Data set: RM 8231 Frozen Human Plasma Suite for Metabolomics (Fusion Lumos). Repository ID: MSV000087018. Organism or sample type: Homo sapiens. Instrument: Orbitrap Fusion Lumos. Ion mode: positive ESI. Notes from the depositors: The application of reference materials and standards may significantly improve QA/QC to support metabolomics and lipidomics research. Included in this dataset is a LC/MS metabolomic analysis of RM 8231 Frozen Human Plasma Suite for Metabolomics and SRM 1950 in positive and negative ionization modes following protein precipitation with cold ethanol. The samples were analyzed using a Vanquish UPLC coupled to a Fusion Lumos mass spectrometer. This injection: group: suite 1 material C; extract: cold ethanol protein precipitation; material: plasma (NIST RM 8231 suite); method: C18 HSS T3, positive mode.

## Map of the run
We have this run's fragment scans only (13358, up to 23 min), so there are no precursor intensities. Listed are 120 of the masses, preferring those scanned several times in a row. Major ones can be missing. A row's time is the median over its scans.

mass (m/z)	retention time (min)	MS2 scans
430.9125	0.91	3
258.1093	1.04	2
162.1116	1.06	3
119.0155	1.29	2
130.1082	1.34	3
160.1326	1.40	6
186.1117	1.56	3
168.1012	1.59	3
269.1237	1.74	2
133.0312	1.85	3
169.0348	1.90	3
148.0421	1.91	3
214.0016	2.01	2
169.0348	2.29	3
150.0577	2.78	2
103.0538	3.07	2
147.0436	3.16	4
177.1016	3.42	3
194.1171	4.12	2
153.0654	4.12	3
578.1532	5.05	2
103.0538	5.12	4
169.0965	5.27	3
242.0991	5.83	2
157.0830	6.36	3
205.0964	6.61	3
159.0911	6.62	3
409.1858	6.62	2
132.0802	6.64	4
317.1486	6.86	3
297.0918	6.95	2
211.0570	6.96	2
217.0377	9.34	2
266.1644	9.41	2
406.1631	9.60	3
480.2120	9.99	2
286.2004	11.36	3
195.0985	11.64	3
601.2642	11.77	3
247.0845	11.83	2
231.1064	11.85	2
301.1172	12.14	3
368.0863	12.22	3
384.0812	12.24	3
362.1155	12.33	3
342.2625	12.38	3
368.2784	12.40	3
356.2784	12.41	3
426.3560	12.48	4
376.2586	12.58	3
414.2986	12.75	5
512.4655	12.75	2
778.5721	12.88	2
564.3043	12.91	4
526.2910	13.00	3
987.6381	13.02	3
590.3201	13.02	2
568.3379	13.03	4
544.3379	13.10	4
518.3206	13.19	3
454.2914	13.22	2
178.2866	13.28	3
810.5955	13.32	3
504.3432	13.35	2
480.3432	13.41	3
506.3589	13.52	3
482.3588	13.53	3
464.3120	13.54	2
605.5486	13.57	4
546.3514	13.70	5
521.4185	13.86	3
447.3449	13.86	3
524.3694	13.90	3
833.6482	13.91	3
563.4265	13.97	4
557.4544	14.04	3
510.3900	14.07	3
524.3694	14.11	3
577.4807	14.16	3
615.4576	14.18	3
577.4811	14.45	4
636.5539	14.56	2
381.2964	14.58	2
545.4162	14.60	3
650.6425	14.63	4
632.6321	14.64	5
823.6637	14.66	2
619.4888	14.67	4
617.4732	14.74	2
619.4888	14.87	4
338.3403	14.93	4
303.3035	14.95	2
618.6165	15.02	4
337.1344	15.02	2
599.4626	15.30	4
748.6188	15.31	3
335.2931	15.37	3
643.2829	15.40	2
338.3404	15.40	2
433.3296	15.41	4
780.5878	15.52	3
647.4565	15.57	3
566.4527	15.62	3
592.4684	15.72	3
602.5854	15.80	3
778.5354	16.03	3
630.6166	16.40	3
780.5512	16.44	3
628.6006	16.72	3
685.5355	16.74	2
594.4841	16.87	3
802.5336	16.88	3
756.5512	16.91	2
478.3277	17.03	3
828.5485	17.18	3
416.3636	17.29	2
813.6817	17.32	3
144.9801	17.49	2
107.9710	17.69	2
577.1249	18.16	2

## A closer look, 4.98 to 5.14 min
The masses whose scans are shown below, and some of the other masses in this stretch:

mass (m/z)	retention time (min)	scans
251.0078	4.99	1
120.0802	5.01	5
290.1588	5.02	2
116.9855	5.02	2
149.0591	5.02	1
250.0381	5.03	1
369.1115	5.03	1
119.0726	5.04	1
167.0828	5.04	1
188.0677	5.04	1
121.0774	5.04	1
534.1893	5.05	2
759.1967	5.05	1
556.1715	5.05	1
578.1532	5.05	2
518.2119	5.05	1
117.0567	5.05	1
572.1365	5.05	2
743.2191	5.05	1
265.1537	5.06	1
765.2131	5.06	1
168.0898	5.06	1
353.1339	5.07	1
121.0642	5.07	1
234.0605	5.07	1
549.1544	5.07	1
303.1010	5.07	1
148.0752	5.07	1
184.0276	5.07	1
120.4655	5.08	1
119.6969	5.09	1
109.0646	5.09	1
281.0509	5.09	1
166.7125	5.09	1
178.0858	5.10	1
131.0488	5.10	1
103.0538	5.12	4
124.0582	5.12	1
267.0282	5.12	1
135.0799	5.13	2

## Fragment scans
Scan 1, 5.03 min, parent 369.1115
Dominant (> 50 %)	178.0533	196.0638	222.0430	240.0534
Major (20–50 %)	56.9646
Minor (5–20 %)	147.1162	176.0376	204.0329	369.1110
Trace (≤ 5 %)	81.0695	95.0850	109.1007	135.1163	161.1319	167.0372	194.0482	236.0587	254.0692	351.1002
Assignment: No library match. Ranked ion formulas (unconfirmed): C18H23Cl2N2O2+, score 0.56. If right, neutral C18H22Cl2N2O2, [M+H]+. Low-mass fragments fit 147.1162 C11H15+.

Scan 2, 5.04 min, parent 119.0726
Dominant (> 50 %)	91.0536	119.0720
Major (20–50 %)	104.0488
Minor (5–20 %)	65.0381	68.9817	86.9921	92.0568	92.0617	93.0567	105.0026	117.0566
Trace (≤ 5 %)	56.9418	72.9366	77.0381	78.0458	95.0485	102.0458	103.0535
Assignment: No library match. No formula scored well. Neutral losses: HCN to 92.0617. Low-mass fragments fit 104.0488 C7H6N+, 91.0536 C7H7+, 65.0381 C5H5+.

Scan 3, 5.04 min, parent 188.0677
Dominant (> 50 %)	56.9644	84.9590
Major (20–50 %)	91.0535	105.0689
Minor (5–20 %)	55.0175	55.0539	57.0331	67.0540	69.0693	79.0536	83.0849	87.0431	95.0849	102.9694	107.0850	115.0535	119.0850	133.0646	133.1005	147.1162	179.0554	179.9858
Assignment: The ion is C9H11NNaO2+. Another ion of the same compound would help confirm this. Some main peaks are unassigned, so the spectrum may be mixed.

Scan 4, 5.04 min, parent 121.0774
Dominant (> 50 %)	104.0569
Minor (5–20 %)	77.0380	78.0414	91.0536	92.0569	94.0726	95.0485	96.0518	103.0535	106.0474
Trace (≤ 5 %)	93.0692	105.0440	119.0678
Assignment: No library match. No formula scored well. Low-mass fragments fit 77.0380 C6H5+.

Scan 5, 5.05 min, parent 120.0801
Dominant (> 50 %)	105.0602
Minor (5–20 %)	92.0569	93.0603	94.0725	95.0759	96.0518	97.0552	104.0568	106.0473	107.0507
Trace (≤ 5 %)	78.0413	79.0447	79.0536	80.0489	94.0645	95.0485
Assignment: The ion is C8H10N+. May be an in-source fragment. Some main peaks are unassigned, so the spectrum may be mixed.

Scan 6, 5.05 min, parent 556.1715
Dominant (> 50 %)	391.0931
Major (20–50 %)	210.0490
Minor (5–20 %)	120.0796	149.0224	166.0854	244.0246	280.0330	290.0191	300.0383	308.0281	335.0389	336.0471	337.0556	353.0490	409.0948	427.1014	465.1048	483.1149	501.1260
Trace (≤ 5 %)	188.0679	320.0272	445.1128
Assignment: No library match. No formula scored well. Low-mass fragments fit 166.0854 C9H12NO2+, 120.0796 C8H10N+.

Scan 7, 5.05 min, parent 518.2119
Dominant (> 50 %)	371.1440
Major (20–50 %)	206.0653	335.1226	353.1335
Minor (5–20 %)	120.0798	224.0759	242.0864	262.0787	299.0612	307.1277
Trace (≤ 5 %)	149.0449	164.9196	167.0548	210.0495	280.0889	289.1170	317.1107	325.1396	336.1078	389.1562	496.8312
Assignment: Likely siloxane background ion. This scan alone may not settle the call.

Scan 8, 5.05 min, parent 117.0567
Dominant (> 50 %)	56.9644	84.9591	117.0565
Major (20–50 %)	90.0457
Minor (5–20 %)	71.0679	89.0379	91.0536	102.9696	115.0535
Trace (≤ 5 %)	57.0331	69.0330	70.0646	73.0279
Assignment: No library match. No formula scored well. Neutral losses: HCN to 90.0457. Low-mass fragments fit 89.0379 C7H5+.

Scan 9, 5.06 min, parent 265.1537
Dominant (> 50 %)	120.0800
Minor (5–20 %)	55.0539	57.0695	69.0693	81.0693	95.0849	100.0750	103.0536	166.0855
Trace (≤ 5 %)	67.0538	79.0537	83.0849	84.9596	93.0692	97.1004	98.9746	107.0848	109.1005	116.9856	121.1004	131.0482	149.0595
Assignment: Fragment formulas: 166.0855 C9H12NO2+, 120.0800 C8H10N+. [M+H]+ of C14H20N2O3; a weak lead is 2-(5-aminopentanoylamino)-3-phenylpropanoic acid, NCCCCC(=O)NC(Cc1ccccc1)C(=O)O or something close to it. Likely class: Carboxylic acids and derivatives.

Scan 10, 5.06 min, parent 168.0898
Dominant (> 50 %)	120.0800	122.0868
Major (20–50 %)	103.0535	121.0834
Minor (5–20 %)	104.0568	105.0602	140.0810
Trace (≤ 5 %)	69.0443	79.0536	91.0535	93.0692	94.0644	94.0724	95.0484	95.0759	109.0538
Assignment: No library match. No formula scored well. Low-mass fragments fit 120.0800 C8H10N+, 103.0535 C8H7+.

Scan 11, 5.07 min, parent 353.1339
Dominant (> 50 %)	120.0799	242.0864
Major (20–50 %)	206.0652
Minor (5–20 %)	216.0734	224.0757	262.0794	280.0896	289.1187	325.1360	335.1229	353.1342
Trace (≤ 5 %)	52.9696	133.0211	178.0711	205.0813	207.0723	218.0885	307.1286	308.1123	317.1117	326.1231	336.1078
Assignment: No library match. No formula scored well. Neutral losses: H2O to 335.1229. Low-mass fragments fit 120.0799 C8H10N+.

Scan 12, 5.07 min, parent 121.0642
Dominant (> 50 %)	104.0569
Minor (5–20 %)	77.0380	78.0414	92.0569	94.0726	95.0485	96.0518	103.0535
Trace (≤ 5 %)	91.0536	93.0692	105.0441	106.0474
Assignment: Fragments: 103.0535 C8H7+, 95.0485 C6H7O+. The ion is C8H9O+. Some main peaks are unassigned, so the spectrum may be mixed.

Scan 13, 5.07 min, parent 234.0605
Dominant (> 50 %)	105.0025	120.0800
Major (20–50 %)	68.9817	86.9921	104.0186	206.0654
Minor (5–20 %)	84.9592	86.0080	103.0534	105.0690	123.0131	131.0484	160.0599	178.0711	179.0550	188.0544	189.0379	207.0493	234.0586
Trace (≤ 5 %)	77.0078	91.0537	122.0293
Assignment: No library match. No formula scored well. Neutral losses: HCN to 207.0493, CO to 206.0654, C2H2O3 to 160.0599.

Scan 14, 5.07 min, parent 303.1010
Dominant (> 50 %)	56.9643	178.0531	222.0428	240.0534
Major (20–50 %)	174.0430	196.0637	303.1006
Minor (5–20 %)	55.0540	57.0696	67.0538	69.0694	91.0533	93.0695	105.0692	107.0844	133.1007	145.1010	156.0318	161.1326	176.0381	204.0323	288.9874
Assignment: Probably not a sample metabolite as such: calcium adduct ion, CaC14H19N2O3+.

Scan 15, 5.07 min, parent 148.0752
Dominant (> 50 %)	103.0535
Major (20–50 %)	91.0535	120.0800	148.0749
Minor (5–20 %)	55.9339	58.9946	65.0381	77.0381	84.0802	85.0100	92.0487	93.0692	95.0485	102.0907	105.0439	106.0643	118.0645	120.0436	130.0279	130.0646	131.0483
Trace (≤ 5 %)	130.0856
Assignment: Assigned product ions: 120.0800 C8H10N+, 103.0535 C8H7+, 95.0485 C6H7O+, 91.0535 C7H7+. The ion is C9H10NO+.

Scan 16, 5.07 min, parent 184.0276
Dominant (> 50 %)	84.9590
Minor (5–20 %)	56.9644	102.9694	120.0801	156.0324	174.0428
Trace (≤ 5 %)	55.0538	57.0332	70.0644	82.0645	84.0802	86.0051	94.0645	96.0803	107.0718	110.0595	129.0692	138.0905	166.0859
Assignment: Likely inorganic or metal-containing ion.

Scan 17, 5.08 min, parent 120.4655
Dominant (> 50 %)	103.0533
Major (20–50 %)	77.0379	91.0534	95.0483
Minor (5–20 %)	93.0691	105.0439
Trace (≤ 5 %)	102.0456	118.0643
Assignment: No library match. No formula scored well.

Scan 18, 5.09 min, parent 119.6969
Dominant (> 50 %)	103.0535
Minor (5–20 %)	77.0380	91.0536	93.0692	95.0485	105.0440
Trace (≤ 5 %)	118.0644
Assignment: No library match. No formula scored well.

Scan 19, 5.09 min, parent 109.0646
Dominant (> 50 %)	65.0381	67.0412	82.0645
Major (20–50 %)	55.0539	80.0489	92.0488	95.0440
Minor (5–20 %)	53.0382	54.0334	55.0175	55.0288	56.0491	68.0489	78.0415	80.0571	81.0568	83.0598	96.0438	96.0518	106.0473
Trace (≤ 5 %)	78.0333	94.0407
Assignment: Peaks explained: 65.0381 C5H5+, 55.0539 C4H7+. Likely formula C7H8O ([M+H]+, ion C7H9O+). Some main peaks are unassigned, so the spectrum may be mixed.

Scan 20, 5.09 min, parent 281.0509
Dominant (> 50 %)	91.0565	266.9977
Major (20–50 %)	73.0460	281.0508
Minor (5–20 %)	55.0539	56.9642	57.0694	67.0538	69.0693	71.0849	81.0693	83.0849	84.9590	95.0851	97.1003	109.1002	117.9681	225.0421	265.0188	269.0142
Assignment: Likely siloxane background ion.

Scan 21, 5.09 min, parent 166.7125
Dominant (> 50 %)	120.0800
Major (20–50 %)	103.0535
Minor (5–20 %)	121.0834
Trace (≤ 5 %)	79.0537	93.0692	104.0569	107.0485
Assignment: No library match. No formula scored well.

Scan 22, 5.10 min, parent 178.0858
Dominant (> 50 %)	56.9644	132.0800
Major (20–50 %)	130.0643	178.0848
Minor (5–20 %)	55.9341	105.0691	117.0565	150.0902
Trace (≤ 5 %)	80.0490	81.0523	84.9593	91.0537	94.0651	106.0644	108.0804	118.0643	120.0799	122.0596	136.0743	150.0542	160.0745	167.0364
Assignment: The ion is C10H12NO2+.

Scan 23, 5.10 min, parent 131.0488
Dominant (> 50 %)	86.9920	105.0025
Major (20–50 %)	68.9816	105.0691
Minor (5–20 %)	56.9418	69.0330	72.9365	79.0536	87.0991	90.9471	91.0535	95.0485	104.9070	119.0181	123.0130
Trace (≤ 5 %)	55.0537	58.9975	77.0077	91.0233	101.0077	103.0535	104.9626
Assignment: The ion is C9H7O+. This scan alone may not settle the call. Some main peaks are unassigned, so the spectrum may be mixed.

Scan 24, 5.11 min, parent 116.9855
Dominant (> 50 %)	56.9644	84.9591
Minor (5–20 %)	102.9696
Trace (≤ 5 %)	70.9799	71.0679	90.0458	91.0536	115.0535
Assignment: Likely inorganic or metal-containing ion.

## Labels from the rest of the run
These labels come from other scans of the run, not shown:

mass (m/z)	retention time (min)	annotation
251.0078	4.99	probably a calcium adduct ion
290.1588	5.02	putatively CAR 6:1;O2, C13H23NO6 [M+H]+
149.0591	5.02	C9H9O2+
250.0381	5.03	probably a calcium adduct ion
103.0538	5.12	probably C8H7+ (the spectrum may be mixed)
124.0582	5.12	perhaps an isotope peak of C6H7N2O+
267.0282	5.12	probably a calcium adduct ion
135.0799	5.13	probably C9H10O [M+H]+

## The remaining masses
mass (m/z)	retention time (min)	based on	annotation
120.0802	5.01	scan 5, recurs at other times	probably C8H10N+ (the spectrum may be mixed) (perhaps background, or a peak's tail)
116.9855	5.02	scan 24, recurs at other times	probably an inorganic or metal-containing ion (perhaps background, or a peak's tail)
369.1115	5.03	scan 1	not assigned
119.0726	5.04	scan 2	not assigned
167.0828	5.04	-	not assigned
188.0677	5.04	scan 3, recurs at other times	probably C9H11NNaO2+ (the spectrum may be mixed) (perhaps background, or a peak's tail)
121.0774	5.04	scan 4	not assigned
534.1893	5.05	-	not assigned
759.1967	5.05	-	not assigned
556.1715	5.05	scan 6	not assigned
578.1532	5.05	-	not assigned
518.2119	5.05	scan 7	probably a siloxane background ion
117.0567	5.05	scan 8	not assigned
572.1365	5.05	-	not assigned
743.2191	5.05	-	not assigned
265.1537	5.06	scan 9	tentatively 2-(5-aminopentanoylamino)-3-phenylpropanoic acid or an isomer, C14H20N2O3 [M+H]+
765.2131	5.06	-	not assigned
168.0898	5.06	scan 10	not assigned
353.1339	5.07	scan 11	not assigned
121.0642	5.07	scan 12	probably C8H9O+ (the spectrum may be mixed)
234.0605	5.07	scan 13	not assigned
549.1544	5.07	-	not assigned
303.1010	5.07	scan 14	probably a calcium adduct ion
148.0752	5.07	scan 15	C9H10NO+
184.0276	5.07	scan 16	probably an inorganic or metal-containing ion
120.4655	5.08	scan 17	not assigned
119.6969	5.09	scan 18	not assigned
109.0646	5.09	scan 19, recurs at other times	probably C7H8O [M+H]+ (the spectrum may be mixed) (perhaps background, or a peak's tail)
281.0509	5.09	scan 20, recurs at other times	probably a siloxane background ion (perhaps background, or a peak's tail)
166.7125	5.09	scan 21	not assigned
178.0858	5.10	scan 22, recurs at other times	C10H12NO2+ (perhaps background, or a peak's tail)
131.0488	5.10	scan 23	probably C9H7O+ (the spectrum may be mixed)